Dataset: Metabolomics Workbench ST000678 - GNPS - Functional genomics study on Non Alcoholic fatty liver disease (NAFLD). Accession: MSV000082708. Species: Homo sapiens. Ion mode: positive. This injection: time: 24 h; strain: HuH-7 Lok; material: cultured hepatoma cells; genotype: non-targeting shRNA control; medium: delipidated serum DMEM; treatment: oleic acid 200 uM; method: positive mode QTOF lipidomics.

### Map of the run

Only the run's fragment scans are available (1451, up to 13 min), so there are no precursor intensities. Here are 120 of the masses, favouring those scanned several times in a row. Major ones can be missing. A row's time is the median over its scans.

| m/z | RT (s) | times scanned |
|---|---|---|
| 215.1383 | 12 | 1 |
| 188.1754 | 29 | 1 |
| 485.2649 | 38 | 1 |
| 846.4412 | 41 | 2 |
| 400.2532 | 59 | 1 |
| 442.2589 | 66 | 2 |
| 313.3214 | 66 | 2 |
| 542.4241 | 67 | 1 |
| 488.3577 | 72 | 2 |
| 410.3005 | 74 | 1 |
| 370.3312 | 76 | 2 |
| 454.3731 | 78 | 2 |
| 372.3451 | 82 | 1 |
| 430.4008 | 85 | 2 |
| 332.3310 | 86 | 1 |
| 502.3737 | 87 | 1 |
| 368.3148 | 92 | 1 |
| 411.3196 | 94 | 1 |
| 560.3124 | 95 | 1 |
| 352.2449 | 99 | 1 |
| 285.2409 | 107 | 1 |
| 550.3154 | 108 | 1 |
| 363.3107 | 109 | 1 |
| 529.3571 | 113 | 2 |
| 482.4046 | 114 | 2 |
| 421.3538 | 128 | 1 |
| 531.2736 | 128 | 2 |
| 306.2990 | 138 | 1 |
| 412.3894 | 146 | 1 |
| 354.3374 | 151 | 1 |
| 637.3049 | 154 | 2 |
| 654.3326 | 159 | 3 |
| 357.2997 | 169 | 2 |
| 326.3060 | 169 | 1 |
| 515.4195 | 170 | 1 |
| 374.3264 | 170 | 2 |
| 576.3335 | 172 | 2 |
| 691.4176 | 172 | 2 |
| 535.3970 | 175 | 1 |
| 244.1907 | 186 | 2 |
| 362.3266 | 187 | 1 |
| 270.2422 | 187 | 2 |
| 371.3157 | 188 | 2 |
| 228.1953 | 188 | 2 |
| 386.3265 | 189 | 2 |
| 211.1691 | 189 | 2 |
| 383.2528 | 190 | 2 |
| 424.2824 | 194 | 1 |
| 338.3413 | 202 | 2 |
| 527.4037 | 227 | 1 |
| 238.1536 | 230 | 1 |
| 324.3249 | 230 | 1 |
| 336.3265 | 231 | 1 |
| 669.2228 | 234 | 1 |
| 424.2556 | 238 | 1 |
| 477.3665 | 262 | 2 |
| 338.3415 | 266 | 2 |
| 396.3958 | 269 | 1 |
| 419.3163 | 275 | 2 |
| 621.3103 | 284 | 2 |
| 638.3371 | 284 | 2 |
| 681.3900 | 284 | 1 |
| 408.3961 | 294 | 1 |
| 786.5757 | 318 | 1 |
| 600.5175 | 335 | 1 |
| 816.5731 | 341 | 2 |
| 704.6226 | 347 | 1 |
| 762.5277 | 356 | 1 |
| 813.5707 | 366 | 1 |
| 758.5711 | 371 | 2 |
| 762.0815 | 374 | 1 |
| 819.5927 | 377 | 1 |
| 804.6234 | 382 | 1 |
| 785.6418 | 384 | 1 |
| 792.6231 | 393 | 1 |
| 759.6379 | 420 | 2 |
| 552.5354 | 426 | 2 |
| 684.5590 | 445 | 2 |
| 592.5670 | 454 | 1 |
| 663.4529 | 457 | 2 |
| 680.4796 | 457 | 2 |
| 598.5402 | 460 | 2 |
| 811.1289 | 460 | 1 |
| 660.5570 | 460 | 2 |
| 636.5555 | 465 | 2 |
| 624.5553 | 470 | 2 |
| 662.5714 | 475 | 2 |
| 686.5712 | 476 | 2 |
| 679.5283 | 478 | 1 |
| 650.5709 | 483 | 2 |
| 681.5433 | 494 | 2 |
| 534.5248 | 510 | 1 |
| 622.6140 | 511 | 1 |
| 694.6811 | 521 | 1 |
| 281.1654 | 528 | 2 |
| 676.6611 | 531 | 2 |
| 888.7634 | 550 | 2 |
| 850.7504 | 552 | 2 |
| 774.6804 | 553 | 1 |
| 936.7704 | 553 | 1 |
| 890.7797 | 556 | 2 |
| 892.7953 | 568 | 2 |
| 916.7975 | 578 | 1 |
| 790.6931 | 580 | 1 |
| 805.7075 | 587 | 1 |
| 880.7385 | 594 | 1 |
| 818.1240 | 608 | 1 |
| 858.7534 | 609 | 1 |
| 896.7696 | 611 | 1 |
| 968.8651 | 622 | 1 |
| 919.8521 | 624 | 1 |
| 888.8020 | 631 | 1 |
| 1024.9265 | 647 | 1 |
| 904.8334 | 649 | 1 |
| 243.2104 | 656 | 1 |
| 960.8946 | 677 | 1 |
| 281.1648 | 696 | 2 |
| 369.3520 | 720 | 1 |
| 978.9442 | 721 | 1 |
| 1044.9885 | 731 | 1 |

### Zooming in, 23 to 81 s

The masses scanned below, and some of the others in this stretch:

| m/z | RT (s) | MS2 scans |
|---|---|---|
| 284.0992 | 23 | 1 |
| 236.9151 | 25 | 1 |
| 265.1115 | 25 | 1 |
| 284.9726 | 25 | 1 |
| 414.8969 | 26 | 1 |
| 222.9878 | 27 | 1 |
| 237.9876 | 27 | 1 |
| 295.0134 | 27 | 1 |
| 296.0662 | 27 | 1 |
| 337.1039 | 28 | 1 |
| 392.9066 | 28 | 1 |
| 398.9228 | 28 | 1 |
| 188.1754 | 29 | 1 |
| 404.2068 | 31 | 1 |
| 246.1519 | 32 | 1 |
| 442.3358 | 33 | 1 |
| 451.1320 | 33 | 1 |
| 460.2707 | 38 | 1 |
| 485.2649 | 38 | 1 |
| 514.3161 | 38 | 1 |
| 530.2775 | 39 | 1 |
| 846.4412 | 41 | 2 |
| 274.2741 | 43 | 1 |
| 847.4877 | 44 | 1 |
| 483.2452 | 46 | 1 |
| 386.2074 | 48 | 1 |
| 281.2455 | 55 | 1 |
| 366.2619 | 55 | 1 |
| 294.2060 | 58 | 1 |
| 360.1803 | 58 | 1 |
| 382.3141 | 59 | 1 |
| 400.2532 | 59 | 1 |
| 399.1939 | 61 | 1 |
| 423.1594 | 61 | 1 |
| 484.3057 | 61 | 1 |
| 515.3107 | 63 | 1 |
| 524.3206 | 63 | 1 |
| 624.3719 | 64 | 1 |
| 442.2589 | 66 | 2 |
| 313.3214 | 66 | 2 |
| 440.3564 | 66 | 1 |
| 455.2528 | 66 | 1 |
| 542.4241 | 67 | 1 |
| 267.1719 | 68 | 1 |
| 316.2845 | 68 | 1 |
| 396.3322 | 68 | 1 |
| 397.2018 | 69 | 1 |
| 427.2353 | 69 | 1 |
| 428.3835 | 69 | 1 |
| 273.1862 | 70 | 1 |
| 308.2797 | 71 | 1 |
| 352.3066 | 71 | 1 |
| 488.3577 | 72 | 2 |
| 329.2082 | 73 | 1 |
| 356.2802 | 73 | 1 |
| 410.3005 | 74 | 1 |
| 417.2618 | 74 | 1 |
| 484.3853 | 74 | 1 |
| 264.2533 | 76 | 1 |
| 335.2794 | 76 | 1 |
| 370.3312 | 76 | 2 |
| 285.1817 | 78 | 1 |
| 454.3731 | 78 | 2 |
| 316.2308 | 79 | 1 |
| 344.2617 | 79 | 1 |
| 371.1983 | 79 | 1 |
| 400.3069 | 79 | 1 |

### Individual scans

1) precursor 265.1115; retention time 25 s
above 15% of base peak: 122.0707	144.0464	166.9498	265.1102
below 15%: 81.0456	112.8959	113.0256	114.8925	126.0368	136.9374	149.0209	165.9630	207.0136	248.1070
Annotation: Ion formula C12H17N4OS+; adduct and structure open. Estimated probability 1.00. Class: Diazines.
Peak formulas, by exact mass: m/z 265.1102 C12H17N4OS+ (precursor); m/z 122.0707 C6H8N3+; m/z 81.0456 C4H5N2+

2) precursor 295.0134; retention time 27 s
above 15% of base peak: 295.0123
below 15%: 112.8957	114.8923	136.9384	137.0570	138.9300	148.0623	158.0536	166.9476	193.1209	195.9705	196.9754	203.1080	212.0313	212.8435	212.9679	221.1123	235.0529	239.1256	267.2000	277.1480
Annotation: Likely inorganic or metal-containing ion. This scan alone may not settle the call. Estimated probability 0.78.

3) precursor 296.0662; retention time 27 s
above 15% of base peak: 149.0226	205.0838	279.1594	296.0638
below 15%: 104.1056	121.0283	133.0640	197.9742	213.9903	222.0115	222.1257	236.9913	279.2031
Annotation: Best ion formula, uncertain: C8H20KNO6P+. Another ion of the same compound would help confirm this.

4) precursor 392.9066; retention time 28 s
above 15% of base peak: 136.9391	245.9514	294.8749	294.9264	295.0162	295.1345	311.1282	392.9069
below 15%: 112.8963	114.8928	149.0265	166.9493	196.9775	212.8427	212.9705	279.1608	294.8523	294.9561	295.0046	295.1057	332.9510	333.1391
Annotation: Likely inorganic or metal-containing ion. This scan alone may not settle the call. Estimated probability 0.76.

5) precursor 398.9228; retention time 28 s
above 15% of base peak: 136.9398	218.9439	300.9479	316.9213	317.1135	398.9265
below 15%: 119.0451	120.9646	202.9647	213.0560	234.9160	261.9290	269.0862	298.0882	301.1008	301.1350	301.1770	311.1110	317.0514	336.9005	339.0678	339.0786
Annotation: Likely inorganic or metal-containing ion. Estimated probability 0.80.

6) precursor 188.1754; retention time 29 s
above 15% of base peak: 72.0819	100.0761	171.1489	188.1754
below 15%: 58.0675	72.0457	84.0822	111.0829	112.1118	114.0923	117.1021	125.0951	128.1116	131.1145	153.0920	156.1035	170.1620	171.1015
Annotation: N1-Acetylspermidine, C9H21N3O, [M+H]+, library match (level 2). SMILES CC(=O)NCCCNCCCCN. Compound class: Carboximidic acids and derivatives.
Peak formulas, by exact mass: m/z 188.1754 C9H22N3O+ (precursor); m/z 171.1489 C9H19N2O+ (NH3 lost); m/z 117.1021 C5H13N2O+ (piece *NCCCNC(C)=O); m/z 114.0923 C6H12NO+ (C3H10N2 lost); m/z 112.1118 C7H14N+ (C2H8N2O lost); m/z 100.0761 C5H10NO+ (piece *CCCNC(C)=O)

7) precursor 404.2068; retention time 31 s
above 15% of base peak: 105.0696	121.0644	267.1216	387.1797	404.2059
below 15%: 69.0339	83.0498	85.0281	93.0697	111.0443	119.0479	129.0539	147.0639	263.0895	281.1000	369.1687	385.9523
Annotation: Likely formula C22H26O6 ([M+NH4]+, ion C22H30NO6+). Estimated probability 0.99.
Candidates for C22H26O6 [M+NH4]+, with the chance of each: Cc1ccc(C2OC3COC(c4ccc(C)cc4)OC3C(C(O)CO)O2)cc1 (0.47); Cc1cccc(C2OC3COC(c4cccc(C)c4)OC3C(C(O)CO)O2)c1 (0.06); Cc1ccccc1C1OC2COC(c3ccccc3C)OC2C(C(O)CO)O1 (0.05); Cc1ccc(C2OCC(C3OC(c4ccc(C)cc4)OC3C(O)CO)O2)cc1 (0.04); none of these (0.38)
Peak formulas, by exact mass: m/z 404.2059 C22H30NO6+ (precursor); m/z 387.1797 C22H27O6+ (NH3 lost); m/z 369.1687 C22H25O5+ (H2O + NH3 lost); m/z 281.1000 C14H17O6+; m/z 267.1216 C14H19O5+; m/z 129.0539 C6H9O3+; m/z 121.0644 C8H9O+; m/z 105.0696 C8H9+; m/z 93.0697 C7H9+

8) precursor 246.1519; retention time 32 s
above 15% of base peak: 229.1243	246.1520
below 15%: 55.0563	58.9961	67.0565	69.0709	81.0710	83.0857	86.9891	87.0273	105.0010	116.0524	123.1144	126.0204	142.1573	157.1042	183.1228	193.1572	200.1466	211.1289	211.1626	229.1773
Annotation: Tentatively 2-octyl-1,3-thiazolidine-4-carboxylic acid, CCCCCCCCC1NC(C(=O)O)CS1 (C12H23NO2S, [M+H]+). This scan alone may not settle the call. Estimated probability 0.61.
Candidates for C12H23NO2S [M+H]+, with the chance of each: 2-octyl-1,3-thiazolidine-4-carboxylic acid, CCCCCCCCC1NC(C(=O)O)CS1 (0.61); none of these (0.39)
Peak formulas, by exact mass: m/z 246.1520 C12H24NO2S+ (precursor); m/z 229.1243 C12H21O2S+ (NH3 lost); m/z 200.1466 C11H22NS+ (CH2O2 lost); m/z 87.0273 C4H7S+; m/z 83.0857 C6H11+; m/z 69.0709 C5H9+

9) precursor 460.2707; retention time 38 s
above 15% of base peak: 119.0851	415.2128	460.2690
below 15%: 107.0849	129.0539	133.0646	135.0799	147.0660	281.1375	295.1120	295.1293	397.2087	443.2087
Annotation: Best ion formula, uncertain: C26H38NO6+. Estimated probability 0.59.
Peak formulas, by exact mass: m/z 460.2690 C26H38NO6+ (precursor); m/z 415.2128 C24H31O6+ (C2H7N lost); m/z 281.1375 C15H21O5+; m/z 135.0799 C9H11O+; m/z 119.0851 C9H11+

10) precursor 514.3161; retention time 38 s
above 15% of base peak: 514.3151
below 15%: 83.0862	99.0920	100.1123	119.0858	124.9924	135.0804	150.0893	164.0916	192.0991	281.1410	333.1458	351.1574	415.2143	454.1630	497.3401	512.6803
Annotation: Small ions: 119.0858 C9H11+, 100.1123 C6H14N+, 99.0920 C5H11N2+, 83.0862 C6H11+. Formula: undetermined. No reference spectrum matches.

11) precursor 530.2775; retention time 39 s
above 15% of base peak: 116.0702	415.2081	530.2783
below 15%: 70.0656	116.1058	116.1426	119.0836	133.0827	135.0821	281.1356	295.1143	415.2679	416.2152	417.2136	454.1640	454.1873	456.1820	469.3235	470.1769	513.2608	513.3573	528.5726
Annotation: Small ions: 116.1426 C7H18N+, 116.0702 C5H10NO2+, 70.0656 C4H8N+. Formula: undetermined. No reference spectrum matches.

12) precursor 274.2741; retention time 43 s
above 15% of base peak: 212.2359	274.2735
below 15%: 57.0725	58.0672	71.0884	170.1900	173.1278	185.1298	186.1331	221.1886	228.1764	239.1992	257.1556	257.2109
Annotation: Ranked ion formulas (unconfirmed): C16H36NO2+ 0.41. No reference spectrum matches.

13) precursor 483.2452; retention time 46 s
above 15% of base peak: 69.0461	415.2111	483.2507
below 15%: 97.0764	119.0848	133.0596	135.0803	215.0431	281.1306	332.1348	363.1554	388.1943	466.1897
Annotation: Small ions: 119.0848 C9H11+, 97.0764 C5H9N2+. Formula: undetermined. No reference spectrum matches.

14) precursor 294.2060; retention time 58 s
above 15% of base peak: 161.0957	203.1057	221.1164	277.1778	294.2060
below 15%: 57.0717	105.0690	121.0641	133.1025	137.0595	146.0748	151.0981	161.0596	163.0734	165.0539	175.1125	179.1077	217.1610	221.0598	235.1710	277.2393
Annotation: Ion formula C17H28NO3+; adduct and structure open. Estimated probability 1.00. Class: Benzene and substituted derivatives.
Peak formulas, by exact mass: m/z 294.2060 C17H28NO3+ (precursor); m/z 277.1778 C17H25O3+ (NH3 lost); m/z 221.1164 C13H17O3+ (C4H11N lost); m/z 179.1077 C11H15O2+; m/z 175.1125 C12H15O+; m/z 165.0539 C9H9O3+; m/z 161.0957 C11H13O+

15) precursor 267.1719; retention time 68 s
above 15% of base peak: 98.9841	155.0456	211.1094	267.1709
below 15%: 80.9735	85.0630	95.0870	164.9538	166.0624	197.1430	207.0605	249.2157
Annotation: C12H27O4P, seen as [M+H]+; assigned to Tributyl phosphate, CCCCOP(=O)(OCCCC)OCCCC. Estimated probability 0.92. Class: Organic phosphoric acids and derivatives.
Candidates for C12H27O4P [M+H]+, with the chance of each: Tributyl phosphate, CCCCOP(=O)(OCCCC)OCCCC (0.92); none of these (0.08)
Peak formulas, by exact mass: m/z 267.1709 C12H28O4P+ (precursor); m/z 211.1094 C8H20O4P+ (piece *OP(=O)(OCCCC)OCCCC); m/z 155.0456 C4H12O4P+; m/z 98.9841 H4O4P+; m/z 80.9735 H2O3P+

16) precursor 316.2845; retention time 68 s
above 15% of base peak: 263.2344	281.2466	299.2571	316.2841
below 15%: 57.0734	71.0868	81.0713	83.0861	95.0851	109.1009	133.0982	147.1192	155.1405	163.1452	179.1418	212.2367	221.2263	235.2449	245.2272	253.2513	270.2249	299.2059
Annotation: Likely formula C18H34O3 ([M+NH4]+, ion C18H38NO3+). Estimated probability 0.97. Class: Fatty Acyls.
Candidates for C18H34O3 [M+NH4]+, with the chance of each: 10-Oxooctadecanoic acid, CCCCCCCCC(=O)CCCCCCCCC(=O)O (0.19); FA 18:1+1O, CCCCCCCCC1OC1CCCCCCCC(=O)O (0.13); 9-Oxooctadecanoic acid, CCCCCCCCCC(=O)CCCCCCCC(=O)O (0.10); 8-oxo-octadecanoic acid, CCCCCCCCCCC(=O)CCCCCCC(=O)O (0.03); 12-Oxooctadecanoic acid, CCCCCCC(=O)CCCCCCCCCCC(=O)O (0.03); none of these (0.52)
Peak formulas, by exact mass: m/z 316.2841 C18H38NO3+ (precursor); m/z 299.2571 C18H35O3+ (NH3 lost); m/z 281.2466 C18H33O2+ (H2O + NH3 lost); m/z 253.2513 C17H33O+ (CH5NO2 lost); m/z 245.2272 C18H29+; m/z 212.2367 C14H30N+; m/z 95.0851 C7H11+

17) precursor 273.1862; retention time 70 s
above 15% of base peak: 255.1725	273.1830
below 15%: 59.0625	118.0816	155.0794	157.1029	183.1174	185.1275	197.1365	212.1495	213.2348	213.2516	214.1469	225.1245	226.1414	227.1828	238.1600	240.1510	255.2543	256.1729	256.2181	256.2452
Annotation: Tentatively Galaxolidone, CC1COC(=O)c2cc3c(cc21)C(C)(C)C(C)C3(C)C (C18H24O2, [M+H]+).

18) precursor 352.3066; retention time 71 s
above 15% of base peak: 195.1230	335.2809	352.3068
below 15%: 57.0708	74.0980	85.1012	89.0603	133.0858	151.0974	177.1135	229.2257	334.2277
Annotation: Likely formula C18H38O5 ([M+NH4]+, ion C18H42NO5+). Estimated probability 0.92. Class: Organooxygen compounds.
Candidates for C18H38O5 [M+NH4]+, with the chance of each: 2-[2-[2-(2-decoxyethoxy)ethoxy]ethoxy]ethanol, CCCCCCCCCCOCCOCCOCCOCCO (0.49); 2-[2-[2-[2-(8-methylnonoxy)ethoxy]ethoxy]ethoxy]ethanol, CC(C)CCCCCCCOCCOCCOCCOCCO (0.04); none of these (0.47)
Peak formulas, by exact mass: m/z 352.3068 C18H42NO5+ (precursor); m/z 335.2809 C18H39O5+ (NH3 lost); m/z 195.1230 C8H19O5+

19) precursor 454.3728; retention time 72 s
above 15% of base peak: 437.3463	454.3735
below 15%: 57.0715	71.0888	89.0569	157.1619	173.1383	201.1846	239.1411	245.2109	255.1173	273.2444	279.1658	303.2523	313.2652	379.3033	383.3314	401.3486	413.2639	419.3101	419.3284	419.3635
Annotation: Likely formula C23H48O7 ([M+NH4]+, ion C23H52NO7+). Estimated probability 0.85. Class: Organooxygen compounds. This scan alone may not settle the call.
Candidates for C23H48O7 [M+NH4]+, with the chance of each: CCCCCCCCCCCOCCOCCOCCOCCOCCOCCO (0.31); CCCCCCCCCCOCCOCCOCCOCCOCCOCCOC (0.16); none of these (0.53)
Peak formulas, by exact mass: m/z 454.3735 C23H52NO7+ (precursor); m/z 437.3463 C23H49O7+ (NH3 lost); m/z 245.2109 C14H29O3+

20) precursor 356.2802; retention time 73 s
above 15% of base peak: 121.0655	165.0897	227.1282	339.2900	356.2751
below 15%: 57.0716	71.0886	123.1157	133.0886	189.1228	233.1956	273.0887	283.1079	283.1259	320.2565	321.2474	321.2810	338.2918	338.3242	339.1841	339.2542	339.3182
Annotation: Mass differences fit NH3 to 339.2542. Ranked ion formulas (unconfirmed): C20H38NO4+ 0.89. Assuming C20H38NO4+: peaks explained: 339.2542 C20H35O4+, 320.2565 C20H34NO2+, 227.1282 C12H19O4+, 165.0897 C10H13O2+, 121.0655 C8H9O+. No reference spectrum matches.

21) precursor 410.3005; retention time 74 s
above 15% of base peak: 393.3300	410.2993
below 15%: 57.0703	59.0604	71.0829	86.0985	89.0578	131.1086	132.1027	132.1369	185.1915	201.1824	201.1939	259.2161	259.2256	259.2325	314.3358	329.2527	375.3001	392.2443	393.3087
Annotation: Small ions: 132.1027 C6H14NO2+, 59.0604 C2H7N2+, 57.0703 C4H9+. Formula: undetermined. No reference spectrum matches.

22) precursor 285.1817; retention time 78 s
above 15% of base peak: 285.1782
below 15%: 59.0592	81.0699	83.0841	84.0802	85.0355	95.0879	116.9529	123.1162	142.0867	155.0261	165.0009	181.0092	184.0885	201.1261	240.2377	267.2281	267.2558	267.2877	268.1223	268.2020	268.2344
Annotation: Small ions: 142.0867 C7H12NO2+, 123.1162 C9H15+, 84.0802 C5H10N+, 81.0699 C6H9+, 59.0592 C2H7N2+. Often a marker: 84.0802 (lysine or pipecolate immonium); isomers are possible. Formula: undetermined. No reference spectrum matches.

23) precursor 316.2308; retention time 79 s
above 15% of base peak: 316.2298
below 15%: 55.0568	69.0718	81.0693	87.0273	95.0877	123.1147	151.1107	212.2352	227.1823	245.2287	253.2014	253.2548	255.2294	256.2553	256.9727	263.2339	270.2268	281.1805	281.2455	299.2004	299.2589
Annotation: Small ions: 81.0693 C6H9+. Formula: undetermined. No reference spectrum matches.

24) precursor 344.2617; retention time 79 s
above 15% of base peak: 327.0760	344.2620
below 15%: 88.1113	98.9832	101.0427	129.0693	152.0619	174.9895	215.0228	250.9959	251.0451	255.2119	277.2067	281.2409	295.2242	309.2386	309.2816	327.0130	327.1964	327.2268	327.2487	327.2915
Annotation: Best ion formula, uncertain: C19H38NO2S+.

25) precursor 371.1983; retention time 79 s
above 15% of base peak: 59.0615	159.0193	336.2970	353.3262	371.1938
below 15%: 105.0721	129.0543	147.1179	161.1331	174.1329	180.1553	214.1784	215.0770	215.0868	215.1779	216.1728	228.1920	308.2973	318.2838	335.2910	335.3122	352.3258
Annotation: Small ions: 161.1331 C12H17+. Formula: undetermined. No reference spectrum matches.

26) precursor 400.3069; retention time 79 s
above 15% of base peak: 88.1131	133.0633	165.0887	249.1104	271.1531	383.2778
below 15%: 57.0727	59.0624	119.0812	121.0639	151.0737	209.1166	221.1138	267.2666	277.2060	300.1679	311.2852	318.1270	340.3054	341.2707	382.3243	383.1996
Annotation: Likely formula C22H38O5 ([M+NH4]+, ion C22H42NO5+). This scan alone may not settle the call. Estimated probability 0.87.
Candidates for C22H38O5 [M+NH4]+, with the chance of each: Triton X-45(n=4), CC(C)(C)CC(C)(C)c1ccc(OCCOCCOCCOCCO)cc1 (0.45); none of these (0.55)
Peak formulas, by exact mass: m/z 383.2778 C22H39O5+ (NH3 lost); m/z 271.1531 C14H23O5+; m/z 267.2666 C18H35O+; m/z 209.1166 C12H17O3+; m/z 121.0639 C8H9O+

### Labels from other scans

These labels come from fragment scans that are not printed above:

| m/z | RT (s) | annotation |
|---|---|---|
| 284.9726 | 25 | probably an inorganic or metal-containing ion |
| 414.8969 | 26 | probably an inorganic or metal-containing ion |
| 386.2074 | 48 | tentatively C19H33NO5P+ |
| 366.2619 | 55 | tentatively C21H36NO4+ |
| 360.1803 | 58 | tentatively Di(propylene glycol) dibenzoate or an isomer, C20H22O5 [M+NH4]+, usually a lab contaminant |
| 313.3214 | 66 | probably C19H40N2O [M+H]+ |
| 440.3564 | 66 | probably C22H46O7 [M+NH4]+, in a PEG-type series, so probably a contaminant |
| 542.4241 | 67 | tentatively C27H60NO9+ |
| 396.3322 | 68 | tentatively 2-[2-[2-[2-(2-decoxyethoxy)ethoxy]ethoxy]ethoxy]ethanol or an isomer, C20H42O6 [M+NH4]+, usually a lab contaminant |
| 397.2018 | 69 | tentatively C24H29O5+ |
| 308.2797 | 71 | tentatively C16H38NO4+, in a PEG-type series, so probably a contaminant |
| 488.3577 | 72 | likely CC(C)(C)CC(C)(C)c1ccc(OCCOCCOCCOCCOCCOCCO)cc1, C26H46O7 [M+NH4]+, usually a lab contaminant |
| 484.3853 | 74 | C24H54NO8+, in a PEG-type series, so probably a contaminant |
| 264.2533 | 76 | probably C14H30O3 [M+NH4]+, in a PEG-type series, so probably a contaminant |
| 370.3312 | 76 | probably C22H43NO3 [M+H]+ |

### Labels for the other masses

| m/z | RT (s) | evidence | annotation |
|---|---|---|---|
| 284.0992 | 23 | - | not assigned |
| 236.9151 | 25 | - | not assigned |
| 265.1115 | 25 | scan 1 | C12H17N4OS+ |
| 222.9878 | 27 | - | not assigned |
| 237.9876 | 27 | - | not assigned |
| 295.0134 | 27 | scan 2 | probably an inorganic or metal-containing ion |
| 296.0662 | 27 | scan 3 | tentatively C8H20KNO6P+ |
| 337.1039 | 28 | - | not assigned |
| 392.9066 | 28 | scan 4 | probably an inorganic or metal-containing ion |
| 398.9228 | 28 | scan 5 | probably an inorganic or metal-containing ion |
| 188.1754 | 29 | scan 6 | putatively N1-Acetylspermidine, C9H21N3O [M+H]+ |
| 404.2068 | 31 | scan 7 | probably C22H26O6 [M+NH4]+ |
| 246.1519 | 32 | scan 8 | tentatively 2-octyl-1,3-thiazolidine-4-carboxylic acid, C12H23NO2S [M+H]+ |
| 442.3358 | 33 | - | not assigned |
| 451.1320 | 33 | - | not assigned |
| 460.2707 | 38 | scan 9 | tentatively C26H38NO6+ |
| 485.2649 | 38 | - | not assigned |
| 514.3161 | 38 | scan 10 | not assigned |
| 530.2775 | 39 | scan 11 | not assigned |
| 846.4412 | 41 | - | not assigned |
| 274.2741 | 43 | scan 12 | not assigned |
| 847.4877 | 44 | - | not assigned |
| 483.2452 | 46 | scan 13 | not assigned |
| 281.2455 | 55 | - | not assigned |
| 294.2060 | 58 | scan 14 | C17H28NO3+ |
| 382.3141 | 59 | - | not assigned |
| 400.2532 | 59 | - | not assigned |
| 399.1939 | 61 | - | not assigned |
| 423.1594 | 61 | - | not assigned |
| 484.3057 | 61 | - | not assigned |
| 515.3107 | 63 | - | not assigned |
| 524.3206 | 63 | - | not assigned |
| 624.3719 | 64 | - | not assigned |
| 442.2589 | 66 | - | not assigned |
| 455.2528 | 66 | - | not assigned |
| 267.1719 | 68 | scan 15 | Tributyl phosphate, C12H27O4P [M+H]+, usually a lab contaminant |
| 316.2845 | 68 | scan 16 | probably C18H34O3 [M+NH4]+ |
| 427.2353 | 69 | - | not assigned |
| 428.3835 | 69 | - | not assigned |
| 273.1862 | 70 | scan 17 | tentatively Galaxolidone, C18H24O2 [M+H]+, usually a lab contaminant |
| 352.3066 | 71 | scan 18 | probably C18H38O5 [M+NH4]+, in a PEG-type series, so probably a contaminant |
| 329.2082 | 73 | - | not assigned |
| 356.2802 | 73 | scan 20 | not assigned |
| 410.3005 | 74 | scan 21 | not assigned |
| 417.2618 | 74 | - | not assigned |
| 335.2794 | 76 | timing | probably [M+H]+ of the molecule that gives 352.3066 (C18H38O5), in a PEG-type series, so probably a contaminant |
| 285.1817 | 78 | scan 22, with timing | probably [M+K]+ of the molecule that gives 264.2533 (C14H30O3), in a PEG-type series, so probably a contaminant |
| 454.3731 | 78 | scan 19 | probably C23H48O7 [M+NH4]+ |
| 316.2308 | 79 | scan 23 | not assigned |
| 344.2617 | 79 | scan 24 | tentatively C19H38NO2S+ |
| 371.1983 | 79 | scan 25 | not assigned |
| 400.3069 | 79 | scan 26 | probably C22H38O5 [M+NH4]+ |

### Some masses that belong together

- At 71 s, 2 masses probably come from one molecule, C18H38O5, in a PEG-type series, so probably a contaminant: 352.3066 [M+NH4]+ and 335.2794 [M+H]+.
- At 76 s, 2 masses probably come from one molecule, C14H30O3, in a PEG-type series, so probably a contaminant: 264.2533 [M+NH4]+ and 285.1817 [M+K]+.